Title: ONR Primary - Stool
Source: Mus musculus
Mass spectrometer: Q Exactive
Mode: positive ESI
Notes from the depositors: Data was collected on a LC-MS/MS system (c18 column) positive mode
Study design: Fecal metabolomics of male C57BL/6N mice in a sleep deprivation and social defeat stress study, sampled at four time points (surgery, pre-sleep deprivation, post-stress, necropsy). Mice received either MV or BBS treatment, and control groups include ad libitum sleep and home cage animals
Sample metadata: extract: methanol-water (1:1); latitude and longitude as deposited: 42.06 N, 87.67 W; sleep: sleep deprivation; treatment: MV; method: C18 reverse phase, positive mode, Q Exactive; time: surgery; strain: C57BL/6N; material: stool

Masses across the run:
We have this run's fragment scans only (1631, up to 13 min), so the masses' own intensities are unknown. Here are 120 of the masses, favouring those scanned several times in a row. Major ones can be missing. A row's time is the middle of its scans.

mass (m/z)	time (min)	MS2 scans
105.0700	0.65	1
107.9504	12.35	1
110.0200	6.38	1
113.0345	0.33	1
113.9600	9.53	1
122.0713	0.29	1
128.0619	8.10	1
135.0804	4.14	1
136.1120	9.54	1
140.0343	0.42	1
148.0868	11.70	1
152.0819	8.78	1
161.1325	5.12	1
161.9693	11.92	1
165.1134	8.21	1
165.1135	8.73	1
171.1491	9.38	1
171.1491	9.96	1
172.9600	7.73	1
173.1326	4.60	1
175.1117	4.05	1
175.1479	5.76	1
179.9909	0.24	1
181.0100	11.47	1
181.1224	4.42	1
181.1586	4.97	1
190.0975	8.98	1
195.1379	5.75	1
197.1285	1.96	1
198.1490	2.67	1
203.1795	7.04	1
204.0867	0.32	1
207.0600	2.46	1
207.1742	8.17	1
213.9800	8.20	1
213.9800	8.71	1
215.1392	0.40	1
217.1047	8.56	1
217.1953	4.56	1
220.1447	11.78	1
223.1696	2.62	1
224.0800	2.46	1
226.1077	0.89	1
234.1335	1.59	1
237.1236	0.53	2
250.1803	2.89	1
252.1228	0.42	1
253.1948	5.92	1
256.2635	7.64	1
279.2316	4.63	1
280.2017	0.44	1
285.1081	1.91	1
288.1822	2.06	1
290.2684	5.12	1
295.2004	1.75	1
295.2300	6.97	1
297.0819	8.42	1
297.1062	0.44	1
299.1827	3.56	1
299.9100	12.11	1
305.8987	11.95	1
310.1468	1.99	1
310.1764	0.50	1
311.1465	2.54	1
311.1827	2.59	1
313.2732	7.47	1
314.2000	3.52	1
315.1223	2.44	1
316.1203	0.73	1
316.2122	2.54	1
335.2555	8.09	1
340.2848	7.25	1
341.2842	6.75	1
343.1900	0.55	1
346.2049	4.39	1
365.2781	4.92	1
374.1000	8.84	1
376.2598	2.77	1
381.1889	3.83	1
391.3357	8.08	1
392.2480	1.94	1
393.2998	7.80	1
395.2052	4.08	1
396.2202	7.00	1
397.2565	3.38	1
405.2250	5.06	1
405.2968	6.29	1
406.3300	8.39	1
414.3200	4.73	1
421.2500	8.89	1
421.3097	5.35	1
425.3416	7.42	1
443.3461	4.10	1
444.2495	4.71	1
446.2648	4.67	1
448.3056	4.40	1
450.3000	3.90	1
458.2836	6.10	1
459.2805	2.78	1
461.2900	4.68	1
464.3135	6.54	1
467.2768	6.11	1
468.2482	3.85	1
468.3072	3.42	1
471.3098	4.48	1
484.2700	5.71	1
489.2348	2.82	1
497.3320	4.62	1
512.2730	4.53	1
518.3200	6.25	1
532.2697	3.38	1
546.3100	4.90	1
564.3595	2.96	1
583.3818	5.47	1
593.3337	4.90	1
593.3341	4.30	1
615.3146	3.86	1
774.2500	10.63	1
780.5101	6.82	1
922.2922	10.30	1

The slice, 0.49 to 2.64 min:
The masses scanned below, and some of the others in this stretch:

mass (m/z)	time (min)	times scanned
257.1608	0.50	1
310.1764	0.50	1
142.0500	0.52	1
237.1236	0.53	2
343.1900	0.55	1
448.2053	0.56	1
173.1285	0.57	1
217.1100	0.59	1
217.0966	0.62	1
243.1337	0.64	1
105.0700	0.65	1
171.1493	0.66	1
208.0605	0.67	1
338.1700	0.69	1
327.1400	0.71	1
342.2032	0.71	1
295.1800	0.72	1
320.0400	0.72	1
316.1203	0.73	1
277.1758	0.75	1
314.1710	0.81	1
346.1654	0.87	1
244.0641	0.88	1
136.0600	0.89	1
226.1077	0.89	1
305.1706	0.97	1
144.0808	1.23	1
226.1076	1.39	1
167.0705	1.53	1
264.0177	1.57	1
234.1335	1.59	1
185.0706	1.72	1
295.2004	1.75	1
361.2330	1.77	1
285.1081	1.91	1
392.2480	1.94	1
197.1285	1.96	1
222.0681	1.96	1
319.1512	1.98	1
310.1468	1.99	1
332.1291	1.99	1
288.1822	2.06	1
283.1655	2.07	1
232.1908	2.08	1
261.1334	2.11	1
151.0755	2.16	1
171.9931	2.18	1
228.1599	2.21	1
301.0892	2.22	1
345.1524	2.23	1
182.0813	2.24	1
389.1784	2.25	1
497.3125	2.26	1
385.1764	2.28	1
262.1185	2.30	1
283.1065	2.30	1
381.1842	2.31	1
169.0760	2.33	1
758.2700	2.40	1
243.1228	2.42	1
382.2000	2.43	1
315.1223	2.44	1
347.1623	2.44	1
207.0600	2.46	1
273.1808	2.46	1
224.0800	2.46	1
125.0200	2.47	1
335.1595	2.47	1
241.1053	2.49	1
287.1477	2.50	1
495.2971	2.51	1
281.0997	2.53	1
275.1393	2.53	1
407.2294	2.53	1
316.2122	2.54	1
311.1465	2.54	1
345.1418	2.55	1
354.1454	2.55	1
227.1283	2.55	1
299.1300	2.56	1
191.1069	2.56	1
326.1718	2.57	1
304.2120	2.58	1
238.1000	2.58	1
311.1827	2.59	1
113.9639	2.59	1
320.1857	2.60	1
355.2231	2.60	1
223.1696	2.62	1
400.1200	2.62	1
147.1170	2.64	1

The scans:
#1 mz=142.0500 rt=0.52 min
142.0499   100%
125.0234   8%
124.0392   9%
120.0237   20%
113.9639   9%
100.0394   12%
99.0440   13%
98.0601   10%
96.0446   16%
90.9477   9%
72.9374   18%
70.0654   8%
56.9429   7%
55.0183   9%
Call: Ion formula probably C6H8NO3+. May be an in-source fragment.

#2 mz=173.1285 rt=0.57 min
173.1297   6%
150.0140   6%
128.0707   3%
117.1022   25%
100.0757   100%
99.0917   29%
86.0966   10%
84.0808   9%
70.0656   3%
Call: Likely formula C8H16N2O2 ([M+H]+, ion C8H17N2O2+). (p = 0.94).
Peak formulas, by exact mass:
  84.0808 = C5H10N+ loss of C3H7NO2
  86.0966 = C5H12N+ loss of C3H5NO2
  99.0917 = C5H11N2+ loss of C3H6O2
  100.0757 = C5H10NO+ loss of C3H7NO
  117.1022 = C5H13N2O+ loss of C3H4O
  173.1297 = precursor
Candidates for C8H16N2O2 [M+H]+, with the chance of each:
  N-[2-(propanoylamino)ethyl]propanamide, CCC(=O)NCCNC(=O)CC, p=52%
  other, p=48%

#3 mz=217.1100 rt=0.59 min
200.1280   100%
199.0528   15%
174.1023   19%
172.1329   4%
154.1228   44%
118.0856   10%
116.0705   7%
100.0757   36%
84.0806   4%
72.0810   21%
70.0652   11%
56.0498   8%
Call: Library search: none. No formula scored well. By mass alone: 174.1023 C10H12N3+, 154.1228 C9H16NO+, 100.0757 C5H10NO+, 72.0810 C4H10N+, 70.0652 C4H8N+, 56.0498 C3H6N+.

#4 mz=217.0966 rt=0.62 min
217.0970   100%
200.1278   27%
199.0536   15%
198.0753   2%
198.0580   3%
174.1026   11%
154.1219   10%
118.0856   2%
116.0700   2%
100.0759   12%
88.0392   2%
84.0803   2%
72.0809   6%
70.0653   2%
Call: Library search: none. No formula scored well. By mass alone: 100.0759 C5H10NO+, 84.0803 C5H10N+, 72.0809 C4H10N+, 70.0653 C4H8N+.

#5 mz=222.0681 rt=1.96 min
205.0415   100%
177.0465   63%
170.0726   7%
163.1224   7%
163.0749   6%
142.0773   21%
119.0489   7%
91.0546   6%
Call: Ion formula C12H13ClNO+; adduct and structure open. (p = 1.00).
Peak formulas, by exact mass:
  91.0546 = C7H7+
  119.0489 = C8H7O+
  142.0773 = C11H10+•
  177.0465 = C11H10Cl+ loss of CH3NO
  205.0415 = C12H10ClO+ loss of NH3

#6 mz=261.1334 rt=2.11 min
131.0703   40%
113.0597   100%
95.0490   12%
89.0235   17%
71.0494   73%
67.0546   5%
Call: Ion formula probably C12H21O6+. (p = 0.77).
Peak formulas, by exact mass:
  67.0546 = C5H7+
  71.0494 = C4H7O+
  89.0235 = C3H5O3+
  95.0490 = C6H7O+
  113.0597 = C6H9O2+
  131.0703 = C6H11O3+

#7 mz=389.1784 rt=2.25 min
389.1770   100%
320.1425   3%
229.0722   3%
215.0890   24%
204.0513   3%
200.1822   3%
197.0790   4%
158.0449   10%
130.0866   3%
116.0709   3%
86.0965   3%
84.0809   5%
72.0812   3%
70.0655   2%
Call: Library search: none. No formula scored well. By mass alone: 158.0449 C6H8NO4+, 130.0866 C6H12NO2+, 116.0709 C5H10NO2+, 86.0965 C5H12N+, 84.0809 C5H10N+, 72.0812 C4H10N+, 70.0655 C4H8N+. Commonly read as 84.0809 (lysine or pipecolate immonium), though other structures fit.

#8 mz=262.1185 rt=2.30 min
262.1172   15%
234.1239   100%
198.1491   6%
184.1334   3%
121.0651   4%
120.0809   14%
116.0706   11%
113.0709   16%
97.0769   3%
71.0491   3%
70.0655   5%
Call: Ion formula probably C13H16N3O3+. (p = 0.66).
Peak formulas, by exact mass:
  70.0655 = C4H8N+
  113.0709 = C5H9N2O+
  116.0706 = C5H10NO2+
  120.0809 = C8H10N+
  234.1239 = C12H16N3O2+ loss of CO
  262.1172 = precursor

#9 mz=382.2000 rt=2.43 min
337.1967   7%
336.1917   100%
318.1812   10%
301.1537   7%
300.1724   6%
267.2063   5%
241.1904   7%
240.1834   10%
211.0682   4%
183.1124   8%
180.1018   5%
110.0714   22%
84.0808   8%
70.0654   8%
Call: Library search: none. No formula scored well. By mass alone: 110.0714 C5H8N3+, 84.0808 C5H10N+, 70.0654 C4H8N+. Commonly read as 110.0714 (histidine immonium), though other structures fit.

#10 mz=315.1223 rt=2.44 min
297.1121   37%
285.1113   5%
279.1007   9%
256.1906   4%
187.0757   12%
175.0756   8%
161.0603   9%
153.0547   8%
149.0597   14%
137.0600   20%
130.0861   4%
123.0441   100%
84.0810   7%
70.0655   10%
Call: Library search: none. No formula scored well. Mass differences fit H2O to 297.1121. By mass alone: 153.0547 C8H9O3+, 137.0600 C8H9O2+, 123.0441 C7H7O2+, 84.0810 C5H10N+, 70.0655 C4H8N+.

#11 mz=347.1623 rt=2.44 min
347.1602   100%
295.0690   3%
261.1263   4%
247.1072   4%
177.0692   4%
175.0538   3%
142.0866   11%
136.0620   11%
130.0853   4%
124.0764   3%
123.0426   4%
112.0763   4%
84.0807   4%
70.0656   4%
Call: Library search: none. No formula scored well. By mass alone: 142.0866 C7H12NO2+, 136.0620 C5H6N5+, 124.0764 C7H10NO+, 112.0763 C6H10NO+, 84.0807 C5H10N+, 70.0656 C4H8N+. Commonly read as 136.0620 (protonated adenine), 84.0807 (lysine or pipecolate immonium), 70.0656 (proline immonium), though other structures fit.

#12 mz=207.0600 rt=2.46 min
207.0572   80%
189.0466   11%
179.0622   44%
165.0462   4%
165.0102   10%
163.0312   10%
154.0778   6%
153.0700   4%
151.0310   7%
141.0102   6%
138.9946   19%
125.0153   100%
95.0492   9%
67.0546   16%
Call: Ion formula C12H12ClO+; adduct and structure open. (p = 0.92).
Peak formulas, by exact mass:
  67.0546 = C5H7+
  95.0492 = C6H7O+
  125.0153 = C7H6Cl+ loss of C5H6O
  138.9946 = C7H4ClO+ loss of C5H8
  141.0102 = C7H6ClO+ loss of C5H6
  151.0310 = C9H8Cl+ loss of C3H4O
  153.0700 = C12H9+
  163.0312 = C10H8Cl+ loss of C2H4O
  165.0102 = C9H6ClO+ loss of C3H6
  179.0622 = C11H12Cl+ loss of CO
  189.0466 = C12H10Cl+ loss of H2O
  207.0572 = precursor

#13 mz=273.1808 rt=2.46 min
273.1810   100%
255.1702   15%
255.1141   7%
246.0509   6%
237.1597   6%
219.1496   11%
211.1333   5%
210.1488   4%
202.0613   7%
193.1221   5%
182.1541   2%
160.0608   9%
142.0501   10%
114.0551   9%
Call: Ion formula probably C13H25N2O4+. (p = 0.74).
Peak formulas, by exact mass:
  114.0551 = C5H8NO2+
  142.0501 = C6H8NO3+
  160.0608 = C6H10NO4+
  182.1541 = C11H20NO+ loss of C2H5NO3
  193.1221 = C12H17O2+
  210.1488 = C12H20NO2+ loss of CH5NO2
  211.1333 = C12H19O3+ loss of CH6N2O
  219.1496 = C13H19N2O+ loss of 3 H2O
  237.1597 = C13H21N2O2+ loss of 2 H2O
  255.1702 = C13H23N2O3+ loss of H2O
  273.1810 = precursor

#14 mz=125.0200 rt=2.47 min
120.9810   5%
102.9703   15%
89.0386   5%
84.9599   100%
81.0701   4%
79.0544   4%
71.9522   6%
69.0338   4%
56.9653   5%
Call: Reads as inorganic or metal-containing ion. (p = 0.80)

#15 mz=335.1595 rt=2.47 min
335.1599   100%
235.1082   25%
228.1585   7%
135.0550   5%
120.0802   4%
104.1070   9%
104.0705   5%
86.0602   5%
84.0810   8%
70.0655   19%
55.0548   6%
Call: Ion formula probably C17H23N2O5+. (p = 0.60).
Peak formulas, by exact mass:
  55.0548 = C4H7+
  70.0655 = C4H8N+
  84.0810 = C5H10N+
  86.0602 = C4H8NO+
  104.0705 = C4H10NO2+
  104.1070 = C5H14NO+
  120.0802 = C8H10N+
  135.0550 = C7H7N2O+
  235.1082 = C12H15N2O3+
  335.1599 = precursor

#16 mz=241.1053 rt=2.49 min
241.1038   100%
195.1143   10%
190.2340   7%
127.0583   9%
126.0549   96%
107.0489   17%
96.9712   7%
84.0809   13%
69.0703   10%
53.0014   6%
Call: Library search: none. No formula scored well. By mass alone: 107.0489 C7H7O+, 84.0809 C5H10N+, 69.0703 C5H9+.

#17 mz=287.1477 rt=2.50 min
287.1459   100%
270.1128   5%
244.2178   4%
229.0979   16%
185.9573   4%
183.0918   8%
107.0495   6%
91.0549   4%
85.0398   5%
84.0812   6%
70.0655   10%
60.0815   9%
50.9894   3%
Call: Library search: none. No formula scored well. By mass alone: 107.0495 C7H7O+, 91.0549 C7H7+, 85.0398 C3H5N2O+, 84.0812 C5H10N+, 70.0655 C4H8N+. Commonly read as 91.0549 (benzyl or tropylium), 84.0812 (lysine or pipecolate immonium), 70.0655 (proline immonium), though other structures fit.

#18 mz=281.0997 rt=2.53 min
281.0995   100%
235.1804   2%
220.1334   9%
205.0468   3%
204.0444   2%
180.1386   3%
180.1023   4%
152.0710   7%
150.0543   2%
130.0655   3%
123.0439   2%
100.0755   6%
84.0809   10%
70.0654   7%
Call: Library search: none. No formula scored well. By mass alone: 152.0710 C8H10NO2+, 130.0655 C9H8N+, 123.0439 C7H7O2+, 100.0755 C5H10NO+, 84.0809 C5H10N+, 70.0654 C4H8N+. Commonly read as 130.0655 (indole methylene), 84.0809 (lysine or pipecolate immonium), 70.0654 (proline immonium), though other structures fit.

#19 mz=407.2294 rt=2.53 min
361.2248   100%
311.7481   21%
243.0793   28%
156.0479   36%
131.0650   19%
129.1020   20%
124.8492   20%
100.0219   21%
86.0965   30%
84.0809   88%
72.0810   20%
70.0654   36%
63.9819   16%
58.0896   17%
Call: Ion formula probably C20H31N4O5+. The call may need more than this one scan. (p = 0.72).
Peak formulas, by exact mass:
  70.0654 = C4H8N+
  72.0810 = C4H10N+
  84.0809 = C5H10N+
  86.0965 = C5H12N+
  129.1020 = C6H13N2O+
  361.2248 = C19H29N4O3+ loss of CH2O2
Candidates for C20H30N4O5 [M+H]+, with the chance of each:
  Ile-Gln-Phe, CCC(C)C(N)C(=O)NC(CCC(N)=O)C(=O)NC(Cc1ccccc1)C(=O)O, p=22%
  Leu-Gln-Phe, CC(C)CC(N)C(=O)NC(CCC(N)=O)C(=O)NC(Cc1ccccc1)C(=O)O, p=7%
  other, p=71%

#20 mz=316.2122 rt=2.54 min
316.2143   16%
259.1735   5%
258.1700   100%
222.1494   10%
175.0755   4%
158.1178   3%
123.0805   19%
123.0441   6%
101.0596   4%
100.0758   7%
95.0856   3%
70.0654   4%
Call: Ion formula probably C16H30NO5+. (p = 0.66).
Peak formulas, by exact mass:
  70.0654 = C4H8N+
  100.0758 = C5H10NO+
  101.0596 = C5H9O2+
  123.0441 = C7H7O2+
  123.0805 = C8H11O+
  222.1494 = C13H20NO2+
  258.1700 = C13H24NO4+ loss of C3H6O
  316.2143 = precursor

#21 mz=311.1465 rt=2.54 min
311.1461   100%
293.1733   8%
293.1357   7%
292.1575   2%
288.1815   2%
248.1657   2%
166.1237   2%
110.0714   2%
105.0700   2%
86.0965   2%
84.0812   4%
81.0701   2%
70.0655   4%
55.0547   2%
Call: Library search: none. No formula scored well. Mass differences fit H2O to 293.1357. By mass alone: 110.0714 C5H8N3+, 105.0700 C8H9+, 86.0965 C5H12N+, 84.0812 C5H10N+, 81.0701 C6H9+, 70.0655 C4H8N+, 55.0547 C4H7+. Commonly read as 110.0714 (histidine immonium), 86.0965 (leucine or isoleucine immonium), 84.0812 (lysine or pipecolate immonium), though other structures fit.

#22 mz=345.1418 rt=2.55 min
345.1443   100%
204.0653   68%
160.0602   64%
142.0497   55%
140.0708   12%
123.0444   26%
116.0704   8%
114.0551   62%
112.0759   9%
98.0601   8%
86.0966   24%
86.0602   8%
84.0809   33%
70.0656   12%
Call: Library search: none. Formula candidates: C16H22N2NaO5+ 0.42. By mass alone: 142.0497 C6H8NO3+, 140.0708 C7H10NO2+, 123.0444 C7H7O2+, 116.0704 C5H10NO2+, 114.0551 C5H8NO2+, 112.0759 C6H10NO+, 98.0601 C5H8NO+, 86.0966 C5H12N+, 86.0602 C4H8NO+, 84.0809 C5H10N+, 70.0656 C4H8N+. Commonly read as 86.0966 (leucine or isoleucine immonium), 84.0809 (lysine or pipecolate immonium), 70.0656 (proline immonium), though other structures fit.

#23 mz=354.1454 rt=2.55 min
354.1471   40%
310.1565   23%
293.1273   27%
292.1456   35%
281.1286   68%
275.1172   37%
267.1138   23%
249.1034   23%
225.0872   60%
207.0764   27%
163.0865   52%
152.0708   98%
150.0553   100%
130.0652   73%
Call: Likely formula C19H19N3O4 ([M+H]+, ion C19H20N3O4+). (p = 0.87).
Peak formulas, by exact mass:
  130.0652 = C9H8N+
  150.0553 = C8H8NO2+
  152.0708 = C8H10NO2+
  163.0865 = C9H11N2O+
  207.0764 = C10H11N2O3+
  225.0872 = C10H13N2O4+
  249.1034 = C16H13N2O+
  267.1138 = C16H15N2O2+ loss of C3H5NO2
  275.1172 = C18H15N2O+ loss of CH5NO3
  281.1286 = C17H17N2O2+ loss of C2H3NO2
  292.1456 = C18H18N3O+ loss of CH2O3
  354.1471 = precursor
Candidates for C19H19N3O4 [M+H]+, with the chance of each:
  Cc1ncc(CO)c(C2NC(C(=O)O)Cc3c2[nH]c2ccccc32)c1O, p=46%
  Cc1ncc(CO)c(C=NC(Cc2c[nH]c3ccccc23)C(=O)O)c1O, p=9%
  O=C(O)C1=CC(=CC=NC(Cc2c[nH]c3ccccc23)C(=O)O)CCN1, p=3%
  other, p=42%

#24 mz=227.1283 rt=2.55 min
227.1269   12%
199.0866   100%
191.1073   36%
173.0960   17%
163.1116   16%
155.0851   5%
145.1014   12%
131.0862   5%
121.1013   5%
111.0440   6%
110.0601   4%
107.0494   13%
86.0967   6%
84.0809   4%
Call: Ion formula C12H19O4+; adduct and structure open. This scan alone may not settle the call.

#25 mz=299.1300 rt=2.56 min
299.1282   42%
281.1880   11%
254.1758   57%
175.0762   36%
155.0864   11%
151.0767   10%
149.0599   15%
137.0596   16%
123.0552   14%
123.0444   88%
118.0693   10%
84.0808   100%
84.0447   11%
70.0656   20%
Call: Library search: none. No formula scored well. By mass alone: 123.0444 C7H7O2+, 84.0808 C5H10N+, 84.0447 C4H6NO+, 70.0656 C4H8N+. Commonly read as 84.0808 (lysine or pipecolate immonium), 70.0656 (proline immonium), though other structures fit.

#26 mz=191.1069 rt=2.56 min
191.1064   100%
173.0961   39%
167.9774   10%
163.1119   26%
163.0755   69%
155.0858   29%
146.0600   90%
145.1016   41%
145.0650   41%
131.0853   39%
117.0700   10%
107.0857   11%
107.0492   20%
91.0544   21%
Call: Ion formula C12H15O2+; adduct and structure open. (p = 1.00).
Peak formulas, by exact mass:
  91.0544 = C7H7+
  107.0492 = C7H7O+ loss of C5H8O
  107.0857 = C8H11+ loss of C4H4O2
  117.0700 = C9H9+ loss of C3H6O2
  131.0853 = C10H11+ loss of C2H4O2
  145.0650 = C10H9O+ loss of C2H6O
  145.1016 = C11H13+ loss of CH2O2
  155.0858 = C12H11+ loss of 2 H2O
  163.0755 = C10H11O2+ loss of C2H4
  163.1119 = C11H15O+ loss of CO
  173.0961 = C12H13O+ loss of H2O
  191.1064 = precursor

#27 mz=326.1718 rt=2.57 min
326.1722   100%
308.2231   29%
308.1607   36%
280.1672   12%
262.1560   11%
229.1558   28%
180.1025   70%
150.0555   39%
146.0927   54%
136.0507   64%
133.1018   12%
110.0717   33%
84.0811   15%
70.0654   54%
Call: Likely formula C15H23N3O5 ([M+H]+, ion C15H24N3O5+). (p = 0.77).
Peak formulas, by exact mass:
  70.0654 = C4H8N+
  84.0811 = C5H10N+
  110.0717 = C5H8N3+
  133.1018 = C10H13+
  136.0507 = C6H6N3O+
  146.0927 = C5H12N3O2+
  150.0555 = C8H8NO2+
  180.1025 = C10H14NO2+
  262.1560 = C14H20N3O2+ loss of CH2O2 + H2O
  308.1607 = C15H22N3O4+ loss of H2O
  326.1722 = precursor
Candidates for C15H23N3O5 [M+H]+, with the chance of each:
  O=C(O)CCCCCCCC(=O)NC(Cc1cnc[nH]1)C(=O)O (in silico), p=17%
  other, p=83%

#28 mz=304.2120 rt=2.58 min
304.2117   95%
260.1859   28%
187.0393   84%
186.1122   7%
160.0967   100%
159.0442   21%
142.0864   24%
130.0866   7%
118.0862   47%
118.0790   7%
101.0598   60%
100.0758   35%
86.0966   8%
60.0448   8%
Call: Likely formula C15H29NO5 ([M+H]+, ion C15H30NO5+). This scan alone may not settle the call. (p = 0.75).
Peak formulas, by exact mass:
  60.0448 = C2H6NO+
  86.0966 = C5H12N+
  100.0758 = C5H10NO+
  101.0598 = C5H9O2+
  118.0862 = C5H12NO2+
  130.0866 = C6H12NO2+
  142.0864 = C7H12NO2+
  160.0967 = C7H14NO3+
  186.1122 = C9H16NO3+
  260.1859 = C13H26NO4+ loss of C2H4O
  304.2117 = precursor

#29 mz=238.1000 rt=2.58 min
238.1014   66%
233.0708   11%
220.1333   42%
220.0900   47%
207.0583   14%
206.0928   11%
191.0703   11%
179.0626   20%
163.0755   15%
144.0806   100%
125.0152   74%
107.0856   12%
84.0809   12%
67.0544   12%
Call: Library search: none. No formula scored well. Mass differences fit H2O to 220.0900, CH5N to 207.0583. By mass alone: 144.0806 C10H10N+, 107.0856 C8H11+, 84.0809 C5H10N+, 67.0544 C5H7+.

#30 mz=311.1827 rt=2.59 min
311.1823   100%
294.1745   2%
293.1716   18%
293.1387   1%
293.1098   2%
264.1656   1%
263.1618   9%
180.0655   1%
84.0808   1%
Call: Ion formula probably C15H28NaO5+. (p = 0.58).
Peak formulas, by exact mass:
  263.1618 = C14H24NaO3+ loss of CH4O2
  293.1716 = C15H26NaO4+ loss of H2O
  311.1823 = precursor

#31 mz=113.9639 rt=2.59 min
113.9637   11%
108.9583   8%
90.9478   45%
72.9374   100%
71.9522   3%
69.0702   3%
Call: Reads as iron adduct ion (FeC2H4NO+). (p = 0.97)

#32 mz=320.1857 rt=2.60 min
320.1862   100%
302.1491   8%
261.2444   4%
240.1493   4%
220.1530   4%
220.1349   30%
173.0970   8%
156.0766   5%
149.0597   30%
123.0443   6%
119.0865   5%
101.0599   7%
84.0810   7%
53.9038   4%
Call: Likely formula C18H25NO4 ([M+H]+, ion C18H26NO4+). This scan alone may not settle the call. (p = 0.75).
Peak formulas, by exact mass:
  84.0810 = C5H10N+
  101.0599 = C5H9O2+
  119.0865 = C9H11+
  123.0443 = C7H7O2+
  149.0597 = C9H9O2+
  173.0970 = C12H13O+
  320.1862 = precursor

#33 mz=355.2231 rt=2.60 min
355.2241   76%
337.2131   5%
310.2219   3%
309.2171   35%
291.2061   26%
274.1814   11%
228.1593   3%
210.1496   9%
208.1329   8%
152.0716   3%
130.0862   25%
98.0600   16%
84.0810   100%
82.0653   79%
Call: Ion formula probably C18H31N2O5+. This scan alone may not settle the call. (p = 0.81).
Peak formulas, by exact mass:
  82.0653 = C5H8N+
  84.0810 = C5H10N+
  98.0600 = C5H8NO+
  130.0862 = C6H12NO2+
  208.1329 = C12H18NO2+
  210.1496 = C12H20NO2+
  274.1814 = C17H24NO2+
  291.2061 = C17H27N2O2+ loss of CH2O2 + H2O
  309.2171 = C17H29N2O3+ loss of CH2O2
  337.2131 = C18H29N2O4+ loss of H2O
  355.2241 = precursor

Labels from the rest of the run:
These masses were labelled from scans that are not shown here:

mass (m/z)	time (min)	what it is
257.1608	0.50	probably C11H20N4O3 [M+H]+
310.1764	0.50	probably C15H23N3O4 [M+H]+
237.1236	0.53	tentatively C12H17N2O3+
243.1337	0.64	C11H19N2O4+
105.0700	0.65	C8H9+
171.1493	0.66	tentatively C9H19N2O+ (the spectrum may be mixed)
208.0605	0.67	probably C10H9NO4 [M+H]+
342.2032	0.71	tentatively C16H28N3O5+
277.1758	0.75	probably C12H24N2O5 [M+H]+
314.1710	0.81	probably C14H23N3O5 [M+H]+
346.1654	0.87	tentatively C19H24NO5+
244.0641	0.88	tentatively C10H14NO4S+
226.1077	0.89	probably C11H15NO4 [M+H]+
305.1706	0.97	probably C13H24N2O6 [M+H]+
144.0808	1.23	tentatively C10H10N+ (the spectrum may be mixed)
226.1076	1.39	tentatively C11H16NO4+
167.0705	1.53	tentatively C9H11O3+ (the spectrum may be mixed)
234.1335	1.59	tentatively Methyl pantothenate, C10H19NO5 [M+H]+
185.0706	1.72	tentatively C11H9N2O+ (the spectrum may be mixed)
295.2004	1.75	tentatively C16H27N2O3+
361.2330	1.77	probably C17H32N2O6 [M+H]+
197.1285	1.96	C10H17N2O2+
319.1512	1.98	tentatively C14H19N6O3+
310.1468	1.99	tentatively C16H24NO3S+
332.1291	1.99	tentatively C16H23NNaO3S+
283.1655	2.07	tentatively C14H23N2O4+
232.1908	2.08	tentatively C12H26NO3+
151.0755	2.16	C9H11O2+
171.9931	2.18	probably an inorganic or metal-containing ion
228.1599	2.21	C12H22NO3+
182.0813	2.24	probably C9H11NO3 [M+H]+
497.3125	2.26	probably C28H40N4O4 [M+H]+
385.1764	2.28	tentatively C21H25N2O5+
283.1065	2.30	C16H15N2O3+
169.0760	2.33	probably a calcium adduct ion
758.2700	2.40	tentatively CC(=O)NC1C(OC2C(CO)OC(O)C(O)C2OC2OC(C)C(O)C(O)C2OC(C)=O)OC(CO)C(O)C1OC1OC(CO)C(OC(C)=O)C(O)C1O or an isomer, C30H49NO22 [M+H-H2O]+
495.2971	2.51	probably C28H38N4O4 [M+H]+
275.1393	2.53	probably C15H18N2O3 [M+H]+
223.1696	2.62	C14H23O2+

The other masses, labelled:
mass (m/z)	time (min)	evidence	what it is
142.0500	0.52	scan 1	tentatively C6H8NO3+
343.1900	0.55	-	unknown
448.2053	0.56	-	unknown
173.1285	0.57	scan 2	probably C8H16N2O2 [M+H]+
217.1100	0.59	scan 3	unknown
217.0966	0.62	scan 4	unknown
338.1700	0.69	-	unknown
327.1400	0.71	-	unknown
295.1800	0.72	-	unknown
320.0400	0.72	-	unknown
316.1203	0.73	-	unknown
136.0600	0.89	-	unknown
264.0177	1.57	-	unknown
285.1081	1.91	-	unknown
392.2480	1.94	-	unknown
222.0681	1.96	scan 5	C12H13ClNO+
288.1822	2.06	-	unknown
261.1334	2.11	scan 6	tentatively C12H21O6+
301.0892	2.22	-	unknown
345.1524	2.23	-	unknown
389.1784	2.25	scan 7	unknown
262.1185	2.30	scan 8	tentatively C13H16N3O3+
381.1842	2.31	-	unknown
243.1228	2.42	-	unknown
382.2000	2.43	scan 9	unknown
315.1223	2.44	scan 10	unknown
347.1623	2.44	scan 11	unknown
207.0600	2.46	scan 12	C12H12ClO+
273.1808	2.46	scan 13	tentatively C13H25N2O4+
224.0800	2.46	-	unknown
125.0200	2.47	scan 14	probably an inorganic or metal-containing ion
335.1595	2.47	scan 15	tentatively C17H23N2O5+
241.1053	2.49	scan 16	unknown
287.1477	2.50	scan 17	unknown
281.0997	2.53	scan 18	unknown
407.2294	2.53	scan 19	tentatively C20H31N4O5+
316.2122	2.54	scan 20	tentatively C16H30NO5+
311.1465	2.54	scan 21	unknown
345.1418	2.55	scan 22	unknown
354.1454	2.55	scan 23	probably C19H19N3O4 [M+H]+
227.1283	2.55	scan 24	probably C12H19O4+
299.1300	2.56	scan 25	unknown
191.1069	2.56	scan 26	C12H15O2+
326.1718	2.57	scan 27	probably C15H23N3O5 [M+H]+
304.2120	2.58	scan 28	probably C15H29NO5 [M+H]+
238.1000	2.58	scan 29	unknown
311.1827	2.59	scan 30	tentatively C15H28NaO5+
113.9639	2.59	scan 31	probably an iron adduct ion
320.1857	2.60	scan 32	probably C18H25NO4 [M+H]+
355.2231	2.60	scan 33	tentatively C18H31N2O5+
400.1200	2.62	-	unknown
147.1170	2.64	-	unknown